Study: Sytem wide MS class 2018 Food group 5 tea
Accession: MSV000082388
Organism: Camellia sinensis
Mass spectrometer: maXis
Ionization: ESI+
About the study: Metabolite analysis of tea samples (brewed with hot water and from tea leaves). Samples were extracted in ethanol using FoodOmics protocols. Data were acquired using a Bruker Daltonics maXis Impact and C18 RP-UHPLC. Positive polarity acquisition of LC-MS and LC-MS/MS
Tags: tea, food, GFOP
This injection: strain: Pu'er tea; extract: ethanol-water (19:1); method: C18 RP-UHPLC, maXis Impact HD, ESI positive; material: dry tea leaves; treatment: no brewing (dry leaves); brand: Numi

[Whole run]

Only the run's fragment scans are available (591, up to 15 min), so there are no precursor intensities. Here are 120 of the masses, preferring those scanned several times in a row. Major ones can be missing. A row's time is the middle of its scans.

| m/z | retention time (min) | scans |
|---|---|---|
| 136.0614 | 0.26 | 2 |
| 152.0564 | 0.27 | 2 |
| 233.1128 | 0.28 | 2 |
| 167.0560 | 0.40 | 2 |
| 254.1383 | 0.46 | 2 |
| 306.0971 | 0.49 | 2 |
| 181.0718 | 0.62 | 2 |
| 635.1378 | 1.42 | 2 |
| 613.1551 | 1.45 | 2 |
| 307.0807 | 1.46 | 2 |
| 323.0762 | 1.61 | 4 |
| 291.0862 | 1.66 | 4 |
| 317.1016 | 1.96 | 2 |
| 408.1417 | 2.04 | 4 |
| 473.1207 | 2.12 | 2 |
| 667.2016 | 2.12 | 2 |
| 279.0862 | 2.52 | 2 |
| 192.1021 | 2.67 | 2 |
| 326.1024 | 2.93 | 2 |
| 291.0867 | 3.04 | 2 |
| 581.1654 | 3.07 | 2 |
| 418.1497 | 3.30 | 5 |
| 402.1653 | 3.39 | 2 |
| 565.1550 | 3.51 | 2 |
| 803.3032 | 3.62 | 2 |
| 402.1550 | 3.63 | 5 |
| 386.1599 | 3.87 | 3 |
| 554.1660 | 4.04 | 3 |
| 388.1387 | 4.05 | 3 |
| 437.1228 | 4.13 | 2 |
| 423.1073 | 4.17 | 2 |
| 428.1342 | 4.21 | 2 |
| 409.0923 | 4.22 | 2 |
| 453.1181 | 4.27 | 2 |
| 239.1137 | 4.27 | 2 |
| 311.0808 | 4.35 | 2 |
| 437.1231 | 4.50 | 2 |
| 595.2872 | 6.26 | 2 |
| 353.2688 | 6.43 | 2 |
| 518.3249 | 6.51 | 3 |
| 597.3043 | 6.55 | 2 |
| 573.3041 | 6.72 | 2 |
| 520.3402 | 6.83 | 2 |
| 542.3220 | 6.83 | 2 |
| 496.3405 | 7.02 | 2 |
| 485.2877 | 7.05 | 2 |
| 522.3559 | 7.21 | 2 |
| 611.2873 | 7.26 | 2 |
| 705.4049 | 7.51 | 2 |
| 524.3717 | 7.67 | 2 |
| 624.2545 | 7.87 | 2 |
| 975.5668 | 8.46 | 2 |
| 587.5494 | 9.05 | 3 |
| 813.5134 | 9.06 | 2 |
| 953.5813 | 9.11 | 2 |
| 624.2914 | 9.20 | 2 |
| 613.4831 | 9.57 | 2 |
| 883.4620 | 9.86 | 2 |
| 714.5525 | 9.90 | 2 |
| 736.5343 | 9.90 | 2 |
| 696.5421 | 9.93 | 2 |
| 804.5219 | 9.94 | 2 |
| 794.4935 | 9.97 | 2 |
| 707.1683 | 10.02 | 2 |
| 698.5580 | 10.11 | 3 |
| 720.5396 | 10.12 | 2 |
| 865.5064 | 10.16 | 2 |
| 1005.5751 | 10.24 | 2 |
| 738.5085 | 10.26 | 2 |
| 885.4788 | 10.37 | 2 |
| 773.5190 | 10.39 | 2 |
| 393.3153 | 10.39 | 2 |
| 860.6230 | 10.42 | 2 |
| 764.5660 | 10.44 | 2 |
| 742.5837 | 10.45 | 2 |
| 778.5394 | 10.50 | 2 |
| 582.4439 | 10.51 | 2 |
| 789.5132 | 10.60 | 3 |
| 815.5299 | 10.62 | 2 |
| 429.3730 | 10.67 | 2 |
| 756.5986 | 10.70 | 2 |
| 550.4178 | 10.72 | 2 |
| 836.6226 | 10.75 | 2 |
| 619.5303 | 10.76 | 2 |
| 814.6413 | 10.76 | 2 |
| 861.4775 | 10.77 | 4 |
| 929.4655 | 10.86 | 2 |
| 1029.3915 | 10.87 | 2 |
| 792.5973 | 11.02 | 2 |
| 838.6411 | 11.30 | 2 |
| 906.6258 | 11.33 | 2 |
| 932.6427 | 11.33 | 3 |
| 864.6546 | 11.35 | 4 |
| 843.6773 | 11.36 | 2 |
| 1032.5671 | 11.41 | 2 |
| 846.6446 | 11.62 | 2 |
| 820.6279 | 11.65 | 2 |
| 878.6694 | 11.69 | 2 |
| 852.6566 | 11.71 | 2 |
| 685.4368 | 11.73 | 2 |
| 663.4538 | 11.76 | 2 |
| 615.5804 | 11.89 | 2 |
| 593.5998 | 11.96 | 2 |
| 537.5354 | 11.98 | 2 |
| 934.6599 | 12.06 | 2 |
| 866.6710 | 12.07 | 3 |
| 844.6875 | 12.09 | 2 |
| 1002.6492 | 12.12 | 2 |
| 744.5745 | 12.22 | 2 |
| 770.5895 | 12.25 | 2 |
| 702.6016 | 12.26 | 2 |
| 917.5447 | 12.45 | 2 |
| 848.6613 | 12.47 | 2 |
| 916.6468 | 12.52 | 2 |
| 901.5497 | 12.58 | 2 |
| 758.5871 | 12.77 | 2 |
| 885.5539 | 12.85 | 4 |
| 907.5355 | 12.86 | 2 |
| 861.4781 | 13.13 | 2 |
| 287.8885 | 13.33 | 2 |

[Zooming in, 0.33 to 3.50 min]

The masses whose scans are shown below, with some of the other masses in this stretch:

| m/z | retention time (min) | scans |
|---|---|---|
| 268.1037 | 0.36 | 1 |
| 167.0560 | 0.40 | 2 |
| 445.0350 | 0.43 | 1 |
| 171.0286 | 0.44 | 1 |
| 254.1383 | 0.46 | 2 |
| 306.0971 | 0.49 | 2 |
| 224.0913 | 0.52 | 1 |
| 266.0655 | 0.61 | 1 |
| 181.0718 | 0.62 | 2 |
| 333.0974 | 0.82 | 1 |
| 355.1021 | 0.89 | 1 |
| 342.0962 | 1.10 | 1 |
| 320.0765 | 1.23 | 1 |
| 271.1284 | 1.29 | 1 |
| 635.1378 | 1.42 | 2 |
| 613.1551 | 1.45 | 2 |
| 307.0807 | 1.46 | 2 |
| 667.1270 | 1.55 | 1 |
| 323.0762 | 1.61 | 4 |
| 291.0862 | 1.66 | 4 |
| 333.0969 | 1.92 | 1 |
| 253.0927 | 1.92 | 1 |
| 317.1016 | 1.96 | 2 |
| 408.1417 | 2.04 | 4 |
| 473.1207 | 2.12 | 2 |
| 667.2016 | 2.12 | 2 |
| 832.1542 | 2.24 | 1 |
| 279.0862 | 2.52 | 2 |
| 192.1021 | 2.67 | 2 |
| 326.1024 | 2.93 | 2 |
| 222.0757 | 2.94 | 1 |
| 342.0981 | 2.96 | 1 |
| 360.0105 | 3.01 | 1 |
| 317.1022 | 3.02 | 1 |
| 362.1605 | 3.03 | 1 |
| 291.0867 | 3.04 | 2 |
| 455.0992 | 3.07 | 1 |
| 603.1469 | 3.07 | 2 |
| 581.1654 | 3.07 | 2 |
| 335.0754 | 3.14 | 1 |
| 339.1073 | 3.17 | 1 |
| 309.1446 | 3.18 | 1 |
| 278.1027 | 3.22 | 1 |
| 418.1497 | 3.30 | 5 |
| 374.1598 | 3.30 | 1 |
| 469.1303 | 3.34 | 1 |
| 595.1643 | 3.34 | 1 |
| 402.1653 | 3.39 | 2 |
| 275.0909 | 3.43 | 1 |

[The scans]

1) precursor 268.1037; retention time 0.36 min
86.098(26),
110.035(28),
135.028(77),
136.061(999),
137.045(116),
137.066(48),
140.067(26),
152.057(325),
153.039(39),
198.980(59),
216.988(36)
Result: [M+H]+ of C10H13N5O4; best candidate, uncertain: Adenosine, Nc1ncnc2c1ncn2C1OC(CO)C(O)C1O. Estimated probability 0.63.
Chance of each structure for C10H13N5O4 [M+H]+: Adenosine, Nc1ncnc2c1ncn2C1OC(CO)C(O)C1O 63% | other 37%
Annotated peaks: 152.057 = C5H6N5O+ | 137.045 = C5H5N4O+ | 136.061 = C5H6N5+

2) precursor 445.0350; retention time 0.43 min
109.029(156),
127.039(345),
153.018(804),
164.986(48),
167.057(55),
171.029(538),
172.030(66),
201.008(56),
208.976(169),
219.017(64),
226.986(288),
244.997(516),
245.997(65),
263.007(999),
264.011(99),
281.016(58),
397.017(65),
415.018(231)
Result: Low-mass fragments fit 109.029 C6H5O2+. Formula candidates: C16H17N2O9S2+ 0.22.

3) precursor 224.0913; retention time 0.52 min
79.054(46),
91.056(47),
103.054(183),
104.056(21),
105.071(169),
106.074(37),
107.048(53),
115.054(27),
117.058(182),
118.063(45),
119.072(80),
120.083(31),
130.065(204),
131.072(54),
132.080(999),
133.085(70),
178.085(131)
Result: [M+H]+ of C11H13NO4; best candidate, uncertain: 2-(carboxymethylamino)-3-phenylpropanoic acid, O=C(O)CNC(Cc1ccccc1)C(=O)O. Estimated probability 0.61. Likely class: Carboxylic acids and derivatives.
Chance of each structure for C11H13NO4 [M+H]+: 2-(carboxymethylamino)-3-phenylpropanoic acid, O=C(O)CNC(Cc1ccccc1)C(=O)O 61% | other 39%
Annotated peaks: 178.085 = C10H12NO2+ loss of CH2O2 | 132.080 = C9H10N+ loss of C2H4O4 | 130.065 = C9H8N+ loss of C2H6O4 | 117.058 = C8H7N+• | 107.048 = C7H7O+ | 103.054 = C8H7+ | 79.054 = C6H7+

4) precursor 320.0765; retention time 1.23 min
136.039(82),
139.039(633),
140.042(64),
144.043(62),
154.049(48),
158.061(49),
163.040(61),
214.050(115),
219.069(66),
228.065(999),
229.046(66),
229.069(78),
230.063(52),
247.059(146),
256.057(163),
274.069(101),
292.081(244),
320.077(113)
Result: Best ion formula, uncertain: C15H14NO7+. Estimated probability 0.85.
Annotated peaks: 320.077 = C15H14NO7+ precursor | 292.081 = C14H14NO6+ loss of CO | 274.069 = C14H12NO5+ loss of CH2O2 | 256.057 = C11H12O7+• | 247.059 = C13H11O5+ loss of C2H3NO2 | 228.065 = C13H10NO3+ loss of C2H4O4 | 214.050 = C12H8NO3+ | 154.049 = C7H8NO3+ | 139.039 = C7H7O3+ | 136.039 = C7H6NO2+

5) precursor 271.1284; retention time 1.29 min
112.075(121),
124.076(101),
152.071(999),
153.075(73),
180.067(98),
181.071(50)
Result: Likely formula C12H18N2O5 ([M+H]+, ion C12H19N2O5+). Estimated probability 0.72.
Annotated peaks: 152.071 = C8H10NO2+ | 124.076 = C7H10NO+ | 112.075 = C6H10NO+

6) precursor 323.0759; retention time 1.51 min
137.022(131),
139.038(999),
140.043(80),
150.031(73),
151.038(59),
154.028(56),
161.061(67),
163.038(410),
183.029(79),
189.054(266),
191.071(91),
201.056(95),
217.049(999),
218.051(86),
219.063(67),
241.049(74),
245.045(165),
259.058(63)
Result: Likely formula C15H14O8 ([M+H]+, ion C15H15O8+). Estimated probability 0.98.
Chance of each structure for C15H14O8 [M+H]+: O=C(O)CC1OC(=O)C=C1C1Oc2cc(O)cc(O)c2CC1O 24% | O=C1C=C(C2Oc3cc(O)cc(O)c3CC2O)CC(C(=O)O)O1 11% | O=C(O)CC12OC(=O)CC1OC1Cc3c(O)cc(O)cc3OC12 8% | Leucodelphinidin, Oc1cc(O)c2c(c1)OC(c1cc(O)c(O)c(O)c1)C(O)C2O 6% | Oc1cc(O)c(C2Oc3cc(O)cc(O)c3C(O)C2O)c(O)c1 4% | other 47%
Annotated peaks: 259.058 = C14H11O5+ loss of CH2O2 + H2O | 245.045 = C13H9O5+ loss of C2H6O3 | 241.049 = C14H9O4+ | 217.049 = C12H9O4+ | 191.071 = C11H11O3+ | 189.054 = C11H9O3+ | 183.029 = C8H7O5+ | 163.038 = C9H7O3+ | 151.038 = C8H7O3+ | 139.038 = C7H7O3+ | 137.022 = C7H5O3+

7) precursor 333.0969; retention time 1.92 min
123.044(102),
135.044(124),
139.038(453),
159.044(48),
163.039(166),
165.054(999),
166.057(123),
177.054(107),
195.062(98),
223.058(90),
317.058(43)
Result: Likely formula C17H16O7 ([M+H]+, ion C17H17O7+). Estimated probability 0.98.
Annotated peaks: 177.054 = C10H9O3+ | 165.054 = C9H9O3+ | 163.039 = C9H7O3+ | 159.044 = C10H7O2+ | 139.038 = C7H7O3+ | 135.044 = C8H7O2+ | 123.044 = C7H7O2+

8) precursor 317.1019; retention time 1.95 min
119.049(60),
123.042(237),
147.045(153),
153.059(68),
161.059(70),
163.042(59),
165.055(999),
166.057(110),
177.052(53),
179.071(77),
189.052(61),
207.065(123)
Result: Best ion formula, uncertain: C17H17O6+. This spectrum alone may not be enough to confirm it. Estimated probability 0.75.
Annotated peaks: 207.065 = C11H11O4+ | 179.071 = C10H11O3+ | 165.055 = C9H9O3+ | 161.059 = C10H9O2+ | 119.049 = C8H7O+

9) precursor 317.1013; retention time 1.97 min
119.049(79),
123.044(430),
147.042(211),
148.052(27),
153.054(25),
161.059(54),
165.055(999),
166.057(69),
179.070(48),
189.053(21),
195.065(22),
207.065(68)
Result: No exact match. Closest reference: 3`,4,4`,5,7-Pentahydroxyflavan, Oc1cc(O)c2c(c1)OC(c1ccc(O)c(O)c1)CC2O ([M+H]+ 291.0863), shifted by +26.0157 (+C2H2). Likely C17H16O6, observed as [M+H]+. Likely change: C2H2 more (two carbons and a double bond). The formula is firmer than the structure.
Annotated peaks: 207.065 = C11H11O4+ | 179.070 = C10H11O3+ | 165.055 = C9H9O3+ | 161.059 = C10H9O2+ | 153.054 = C8H9O3+ | 123.044 = C7H7O2+ | 119.049 = C8H7O+

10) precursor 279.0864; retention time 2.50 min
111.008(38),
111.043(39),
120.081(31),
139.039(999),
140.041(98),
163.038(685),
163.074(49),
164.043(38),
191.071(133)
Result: Putatively planchol A (C14H14O6, [M+H]+): CC12OC(=O)CC1C1Oc3cc(O)cc(O)c3CC1O2. Compound class: Organoheterocyclic compounds / Benzopyrans.
Annotated peaks: 191.071 = C11H11O3+ loss of C3H4O3 | 163.038 = C9H7O3+ | 139.039 = C7H7O3+

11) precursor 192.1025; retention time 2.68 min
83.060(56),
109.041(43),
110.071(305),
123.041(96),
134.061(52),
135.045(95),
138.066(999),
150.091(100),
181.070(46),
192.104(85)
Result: Ion formula C11H14NO2+; adduct and structure open. A better scan would help confirm this. Some main peaks are unassigned, so the spectrum may be mixed.

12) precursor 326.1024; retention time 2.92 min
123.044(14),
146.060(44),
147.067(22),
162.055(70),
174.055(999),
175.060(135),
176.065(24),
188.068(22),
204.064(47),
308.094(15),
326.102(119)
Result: Likely formula C18H15NO5 ([M+H]+, ion C18H16NO5+). Estimated probability 0.81.
Annotated peaks: 326.102 = C18H16NO5+ precursor | 174.055 = C10H8NO2+ | 162.055 = C9H8NO2+ | 146.060 = C9H8NO+

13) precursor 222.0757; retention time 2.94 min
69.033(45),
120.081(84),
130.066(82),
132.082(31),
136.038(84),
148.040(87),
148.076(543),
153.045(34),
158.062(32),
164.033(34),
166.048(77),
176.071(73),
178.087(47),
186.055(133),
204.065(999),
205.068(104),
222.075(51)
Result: Likely formula C11H11NO4 ([M+H]+, ion C11H12NO4+). Estimated probability 0.91.
Chance of each structure for C11H11NO4 [M+H]+: 2-hydroxy-5-(2-methylprop-2-enoylamino)benzoic acid, C=C(C)C(=O)Nc1ccc(O)c(C(=O)O)c1 15% | O=C1CCCNc2cc(C(=O)O)ccc2O1 5% | 5-[[(E)-but-2-enoyl]amino]-2-hydroxybenzoic acid, CC=CC(=O)Nc1ccc(O)c(C(=O)O)c1 4% | other 76%
Annotated peaks: 222.075 = C11H12NO4+ precursor | 204.065 = C11H10NO3+ loss of H2O | 186.055 = C11H8NO2+ loss of 2 H2O | 176.071 = C10H10NO2+ loss of CH2O2 | 148.076 = C9H10NO+ loss of C2H2O3 | 148.040 = C8H6NO2+ loss of C3H6O2 | 130.066 = C9H8N+ loss of C2H4O4 | 120.081 = C8H10N+ | 69.033 = C4H5O+

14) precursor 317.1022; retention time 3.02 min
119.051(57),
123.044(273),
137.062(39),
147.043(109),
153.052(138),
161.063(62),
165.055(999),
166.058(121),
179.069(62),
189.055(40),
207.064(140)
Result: Likely formula C17H16O6 ([M+H]+, ion C17H17O6+). Estimated probability 0.86.
Annotated peaks: 207.064 = C11H11O4+ | 189.055 = C11H9O3+ | 179.069 = C10H11O3+ | 165.055 = C9H9O3+ | 123.044 = C7H7O2+

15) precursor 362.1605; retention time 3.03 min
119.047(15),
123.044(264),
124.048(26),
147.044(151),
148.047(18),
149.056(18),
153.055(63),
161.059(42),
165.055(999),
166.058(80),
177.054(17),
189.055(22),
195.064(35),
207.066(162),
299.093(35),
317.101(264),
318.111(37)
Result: Ion formula C19H24NO6+; adduct and structure open. Estimated probability 0.95.
Annotated peaks: 317.101 = C17H17O6+ loss of C2H7N | 207.066 = C11H11O4+ | 165.055 = C9H9O3+ | 161.059 = C10H9O2+ | 153.055 = C8H9O3+ | 147.044 = C9H7O2+ | 123.044 = C7H7O2+

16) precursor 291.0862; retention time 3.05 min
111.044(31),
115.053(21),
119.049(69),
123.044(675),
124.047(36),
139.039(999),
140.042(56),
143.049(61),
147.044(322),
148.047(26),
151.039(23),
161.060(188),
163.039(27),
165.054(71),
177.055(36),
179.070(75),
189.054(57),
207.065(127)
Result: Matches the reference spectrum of epicatechin. Formula C15H14O6, ion [M+H]+, structure Oc1cc(O)c2c(c1)OC(c1ccc(O)c(O)c1)C(O)C2. The spectrum does not separate it from 3`,4,4`,5,7-Pentahydroxyflavan (Oc1cc(O)c2c(c1)OC(c1ccc(O)c(O)c1)CC2O). (Phenylpropanoids and polyketides > Flavonoids).
Annotated peaks: 207.065 = C11H11O4+ loss of C4H4O2 | 189.054 = C11H9O3+ | 179.070 = C10H11O3+ | 177.055 = C10H9O3+ | 165.054 = C9H9O3+ | 163.039 = C9H7O3+ | 161.060 = C10H9O2+ | 151.039 = C8H7O3+ | 147.044 = C9H7O2+ | 143.049 = C10H7O+ | 139.039 = C7H7O3+ | 123.044 = C7H7O2+ | 119.049 = C8H7O+ | 115.053 = C9H7+ | 111.044 = C6H7O2+

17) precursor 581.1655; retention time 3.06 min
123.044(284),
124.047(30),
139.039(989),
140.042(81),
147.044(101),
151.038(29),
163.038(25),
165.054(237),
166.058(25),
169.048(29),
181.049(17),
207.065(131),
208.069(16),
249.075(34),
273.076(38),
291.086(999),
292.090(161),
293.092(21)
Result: Comes out with scan 16, and the two masses fit one molecule, C15H14O6, as [M+H]+ there and [2M+H]+ here. So this ion is probably C30H29O12+.
Annotated peaks: 291.086 = C15H15O6+ | 207.065 = C11H11O4+ | 165.054 = C9H9O3+ | 147.044 = C9H7O2+ | 139.039 = C7H7O3+ | 123.044 = C7H7O2+

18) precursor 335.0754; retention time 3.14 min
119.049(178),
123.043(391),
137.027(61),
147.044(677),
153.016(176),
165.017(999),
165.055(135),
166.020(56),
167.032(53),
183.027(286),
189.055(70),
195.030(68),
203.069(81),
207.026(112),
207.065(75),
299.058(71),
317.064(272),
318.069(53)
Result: Likely formula C16H14O8 ([M+H]+, ion C16H15O8+). Estimated probability 0.99. Likely class: Flavonoids.
Chance of each structure for C16H14O8 [M+H]+: O=C(O)c1c(O)cc(O)c2c1OC(c1ccc(O)c(O)c1)C(O)C2 (in silico) 8% | O=C(O)c1c(O)cc2c(c1O)CC(O)C(c1ccc(O)c(O)c1)O2 (in silico) 3% | other 89%
Annotated peaks: 317.064 = C16H13O7+ loss of H2O | 207.065 = C11H11O4+ | 203.069 = C12H11O3+ | 189.055 = C11H9O3+ | 183.027 = C8H7O5+ | 165.055 = C9H9O3+ | 165.017 = C8H5O4+ | 147.044 = C9H7O2+ | 123.043 = C7H7O2+ | 119.049 = C8H7O+

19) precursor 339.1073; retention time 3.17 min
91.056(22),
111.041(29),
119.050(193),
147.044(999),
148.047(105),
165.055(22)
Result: [M+H]+ of C16H18O8; a weak lead is 4-P-Coumaroylquinic acid, O=C(C=Cc1ccc(O)cc1)OC1C(O)CC(O)(C(=O)O)CC1O or something close to it. Estimated probability 0.58.
Annotated peaks: 147.044 = C9H7O2+ | 119.050 = C8H7O+

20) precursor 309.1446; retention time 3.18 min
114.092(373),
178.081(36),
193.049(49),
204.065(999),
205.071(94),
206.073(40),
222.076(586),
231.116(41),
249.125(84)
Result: Likely formula C15H20N2O5 ([M+H]+, ion C15H21N2O5+). Estimated probability 0.99. Likely class: Benzene and substituted derivatives.
Annotated peaks: 222.076 = C11H12NO4+ loss of C4H9NO | 204.065 = C11H10NO3+ | 193.049 = C10H9O4+ | 114.092 = C6H12NO+

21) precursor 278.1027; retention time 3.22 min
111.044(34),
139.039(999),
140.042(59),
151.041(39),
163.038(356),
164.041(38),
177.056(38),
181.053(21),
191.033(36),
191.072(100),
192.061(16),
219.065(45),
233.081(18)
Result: Best ion formula, uncertain: C14H16NO5+. Estimated probability 0.83.
Annotated peaks: 219.065 = C12H11O4+ loss of C2H5NO | 163.038 = C9H7O3+ | 139.039 = C7H7O3+

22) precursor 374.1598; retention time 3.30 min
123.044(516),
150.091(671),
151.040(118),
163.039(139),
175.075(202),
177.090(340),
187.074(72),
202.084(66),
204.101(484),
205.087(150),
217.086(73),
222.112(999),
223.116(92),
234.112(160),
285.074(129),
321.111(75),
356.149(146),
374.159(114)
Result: Likely formula C20H23NO6 ([M+H]+, ion C20H24NO6+). Estimated probability 0.97. Likely class: Flavonoids.
Chance of each structure for C20H23NO6 [M+H]+: Oc1ccc(C2Oc3cc(O)c(C4CCCCN4)c(O)c3CC2O)cc1O (in silico) 8% | Oc1ccc(C2Oc3c(c(O)cc(O)c3C3CCCCN3)CC2O)cc1O (in silico) 4% | other 88%
Annotated peaks: 374.159 = C20H24NO6+ precursor | 356.149 = C20H22NO5+ loss of H2O | 321.111 = C20H17O4+ loss of 2 H2O + NH3 | 285.074 = C16H13O5+ loss of C4H11NO | 234.112 = C13H16NO3+ | 222.112 = C12H16NO3+ | 217.086 = C13H13O3+ | 205.087 = C12H13O3+ | 204.101 = C12H14NO2+ | 187.074 = C12H11O2+ | 177.090 = C11H13O2+ | 175.075 = C11H11O2+ | 163.039 = C9H7O3+ | 150.091 = C9H12NO+ | 123.044 = C7H7O2+

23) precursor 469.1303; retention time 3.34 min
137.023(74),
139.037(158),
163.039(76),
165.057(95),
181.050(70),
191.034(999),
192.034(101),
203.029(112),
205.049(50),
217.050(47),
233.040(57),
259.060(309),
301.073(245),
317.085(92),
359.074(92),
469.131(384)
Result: Likely formula C19H26O12 ([M+Na]+, ion C19H26NaO12+). A better scan would help confirm this. Estimated probability 0.88.
Annotated peaks: 469.131 = C19H26NaO12+ precursor | 233.040 = C10H10NaO5+ | 217.050 = C12H9O4+ | 205.049 = C11H9O4+ | 191.034 = C10H7O4+ | 181.050 = C9H9O4+ | 163.039 = C9H7O3+ | 139.037 = C5H8NaO3+ | 137.023 = C7H5O3+

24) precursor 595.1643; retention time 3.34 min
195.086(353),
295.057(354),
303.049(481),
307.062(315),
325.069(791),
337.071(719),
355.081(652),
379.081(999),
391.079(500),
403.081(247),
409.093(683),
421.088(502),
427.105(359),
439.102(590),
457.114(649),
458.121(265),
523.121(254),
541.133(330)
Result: Ion formula C27H31O15+; adduct and structure open.

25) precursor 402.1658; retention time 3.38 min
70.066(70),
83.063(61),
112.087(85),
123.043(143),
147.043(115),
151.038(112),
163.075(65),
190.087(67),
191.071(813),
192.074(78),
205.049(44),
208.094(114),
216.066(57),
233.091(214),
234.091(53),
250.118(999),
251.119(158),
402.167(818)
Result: Likely formula C20H23N3O6 ([M+H]+, ion C20H24N3O6+). Estimated probability 0.79.
Annotated peaks: 402.167 = C20H24N3O6+ precursor | 250.118 = C12H16N3O3+ | 233.091 = C12H13N2O3+ | 216.066 = C12H10NO3+ | 205.049 = C11H9O4+ | 191.071 = C11H11O3+ | 190.087 = C11H12NO2+ | 163.075 = C10H11O2+ | 151.038 = C8H7O3+ | 147.043 = C9H7O2+ | 123.043 = C5H5N3O+• | 112.087 = C5H10N3+

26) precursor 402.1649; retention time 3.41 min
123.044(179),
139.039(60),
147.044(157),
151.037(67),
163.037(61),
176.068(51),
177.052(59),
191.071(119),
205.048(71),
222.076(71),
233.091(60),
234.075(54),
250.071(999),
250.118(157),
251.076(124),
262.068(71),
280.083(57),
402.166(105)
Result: Likely formula C20H23N3O6 ([M+H]+, ion C20H24N3O6+). A better scan would help confirm this. Estimated probability 0.73.
Annotated peaks: 402.166 = C20H24N3O6+ precursor | 280.083 = C13H14NO6+ | 250.118 = C12H16N3O3+ | 250.071 = C12H12NO5+ | 234.075 = C12H12NO4+ | 233.091 = C12H13N2O3+ | 222.076 = C11H12NO4+ | 191.071 = C11H11O3+ | 147.044 = C9H7O2+ | 139.039 = C7H7O3+ | 123.044 = C7H7O2+

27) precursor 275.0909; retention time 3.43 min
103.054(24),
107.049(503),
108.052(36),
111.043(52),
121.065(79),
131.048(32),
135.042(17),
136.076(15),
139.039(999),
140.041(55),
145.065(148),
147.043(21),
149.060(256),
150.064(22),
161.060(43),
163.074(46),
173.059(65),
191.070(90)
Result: C15H14O5, seen as [M+H]+. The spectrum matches Afzelechin, Oc1ccc(C2Oc3cc(O)cc(O)c3CC2O)cc1 (MSI level 2). Compound class: Phenylpropanoids and polyketides / Flavonoids.
Annotated peaks: 191.070 = C11H11O3+ loss of C4H4O2 | 173.059 = C11H9O2+ | 163.074 = C10H11O2+ | 161.060 = C10H9O2+ | 149.060 = C9H9O2+ | 147.043 = C9H7O2+ | 145.065 = C10H9O+ | 139.039 = C7H7O3+ | 121.065 = C8H9O+ | 111.043 = C6H7O2+ | 107.049 = C7H7O+ hydroxybenzyl | 103.054 = C8H7+

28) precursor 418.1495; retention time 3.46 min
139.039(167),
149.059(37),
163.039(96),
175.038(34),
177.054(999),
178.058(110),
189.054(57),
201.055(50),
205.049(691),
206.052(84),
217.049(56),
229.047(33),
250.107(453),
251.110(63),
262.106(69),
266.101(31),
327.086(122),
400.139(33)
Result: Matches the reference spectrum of N-ethyl-2-pyrrolidinone substituted flavan-3-ols (three hydroxy groups on B-ring). Formula C21H23NO8, ion [M+H]+, structure CCN1C(=O)CCC1c1c(O)cc(O)c2c1OC(c1cc(O)c(O)c(O)c1)C(O)C2. Compound class: Phenylpropanoids and polyketides > Flavonoids.
Annotated peaks: 250.107 = C13H16NO4+ | 217.049 = C12H9O4+ | 205.049 = C11H9O4+ | 201.055 = C12H9O3+ | 189.054 = C11H9O3+ | 177.054 = C10H9O3+ | 175.038 = C10H7O3+ | 163.039 = C9H7O3+ | 139.039 = C7H7O3+

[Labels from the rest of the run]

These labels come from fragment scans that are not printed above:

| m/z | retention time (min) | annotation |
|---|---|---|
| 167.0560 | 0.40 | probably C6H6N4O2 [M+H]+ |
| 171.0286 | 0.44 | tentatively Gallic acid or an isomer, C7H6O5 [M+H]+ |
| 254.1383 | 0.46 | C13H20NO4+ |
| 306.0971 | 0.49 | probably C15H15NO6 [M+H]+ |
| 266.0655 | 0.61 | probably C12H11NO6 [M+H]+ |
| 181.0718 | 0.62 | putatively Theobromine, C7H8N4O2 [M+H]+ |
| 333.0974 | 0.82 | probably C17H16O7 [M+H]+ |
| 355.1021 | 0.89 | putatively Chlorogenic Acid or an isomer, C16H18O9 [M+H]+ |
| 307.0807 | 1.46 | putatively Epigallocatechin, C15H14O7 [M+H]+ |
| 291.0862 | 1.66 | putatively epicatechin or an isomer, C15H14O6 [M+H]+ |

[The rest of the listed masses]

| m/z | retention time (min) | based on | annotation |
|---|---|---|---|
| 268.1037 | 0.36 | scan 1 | tentatively Adenosine, C10H13N5O4 [M+H]+ |
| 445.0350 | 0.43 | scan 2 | unassigned |
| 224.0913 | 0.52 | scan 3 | tentatively 2-(carboxymethylamino)-3-phenylpropanoic acid, C11H13NO4 [M+H]+ |
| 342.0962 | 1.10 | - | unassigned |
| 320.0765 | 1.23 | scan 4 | tentatively C15H14NO7+ |
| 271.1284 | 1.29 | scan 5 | probably C12H18N2O5 [M+H]+ |
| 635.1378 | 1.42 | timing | probably [2M+Na]+ of the molecule that gives 307.0807 (putatively Epigallocatechin) |
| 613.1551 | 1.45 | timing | probably [2M+H]+ of the molecule that gives 307.0807 (putatively Epigallocatechin) |
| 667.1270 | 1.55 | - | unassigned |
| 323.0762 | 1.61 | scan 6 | probably C15H14O8 [M+H]+ |
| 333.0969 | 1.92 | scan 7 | probably C17H16O7 [M+H]+ |
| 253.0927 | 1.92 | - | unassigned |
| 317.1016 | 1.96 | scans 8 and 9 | probably C17H16O6 [M+H]+ |
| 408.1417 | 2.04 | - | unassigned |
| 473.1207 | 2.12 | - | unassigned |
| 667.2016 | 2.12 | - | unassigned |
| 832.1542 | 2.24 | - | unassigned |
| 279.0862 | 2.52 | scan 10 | putatively planchol A, C14H14O6 [M+H]+ |
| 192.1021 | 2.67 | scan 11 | probably C11H14NO2+ (the spectrum may be mixed) |
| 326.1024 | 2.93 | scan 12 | probably C18H15NO5 [M+H]+ |
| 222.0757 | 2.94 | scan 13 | probably C11H11NO4 [M+H]+ |
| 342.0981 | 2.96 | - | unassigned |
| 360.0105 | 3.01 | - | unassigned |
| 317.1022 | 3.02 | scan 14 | probably C17H16O6 [M+H]+ |
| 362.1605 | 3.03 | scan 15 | C19H24NO6+ |
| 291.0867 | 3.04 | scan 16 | putatively epicatechin or an isomer, C15H14O6 [M+H]+ |
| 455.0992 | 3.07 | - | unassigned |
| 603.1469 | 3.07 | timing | probably [2M+Na]+ of the molecule that gives 291.0867 (putatively epicatechin or an isomer) |
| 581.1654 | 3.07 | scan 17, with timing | probably [2M+H]+ of the molecule that gives 291.0867 (putatively epicatechin or an isomer) |
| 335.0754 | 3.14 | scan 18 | probably C16H14O8 [M+H]+ |
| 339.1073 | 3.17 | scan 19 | tentatively 4-P-Coumaroylquinic acid or an isomer, C16H18O8 [M+H]+ |
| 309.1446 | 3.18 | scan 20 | probably C15H20N2O5 [M+H]+ |
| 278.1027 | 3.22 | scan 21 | tentatively C14H16NO5+ |
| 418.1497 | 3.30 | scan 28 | putatively N-ethyl-2-pyrrolidinone substituted flavan-3-ols (three hydroxy groups on B-ring), C21H23NO8 [M+H]+ |
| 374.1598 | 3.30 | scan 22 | probably C20H23NO6 [M+H]+ |
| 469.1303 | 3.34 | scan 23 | probably C19H26O12 [M+Na]+ |
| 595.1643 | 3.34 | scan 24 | probably C27H31O15+ |
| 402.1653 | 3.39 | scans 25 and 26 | probably C20H23N3O6 [M+H]+ |
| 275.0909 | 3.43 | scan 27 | putatively Afzelechin, C15H14O5 [M+H]+ |

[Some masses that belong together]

- At 1.46 min, 3 masses probably come from one molecule, putatively Epigallocatechin (C15H14O7): 307.0807 [M+H]+, 613.1551 [2M+H]+ and 635.1378 [2M+Na]+.
- At 3.04 min, 3 masses probably come from one molecule, putatively epicatechin or an isomer (C15H14O6): 291.0867 [M+H]+, 581.1654 [2M+H]+ and 603.1469 [2M+Na]+.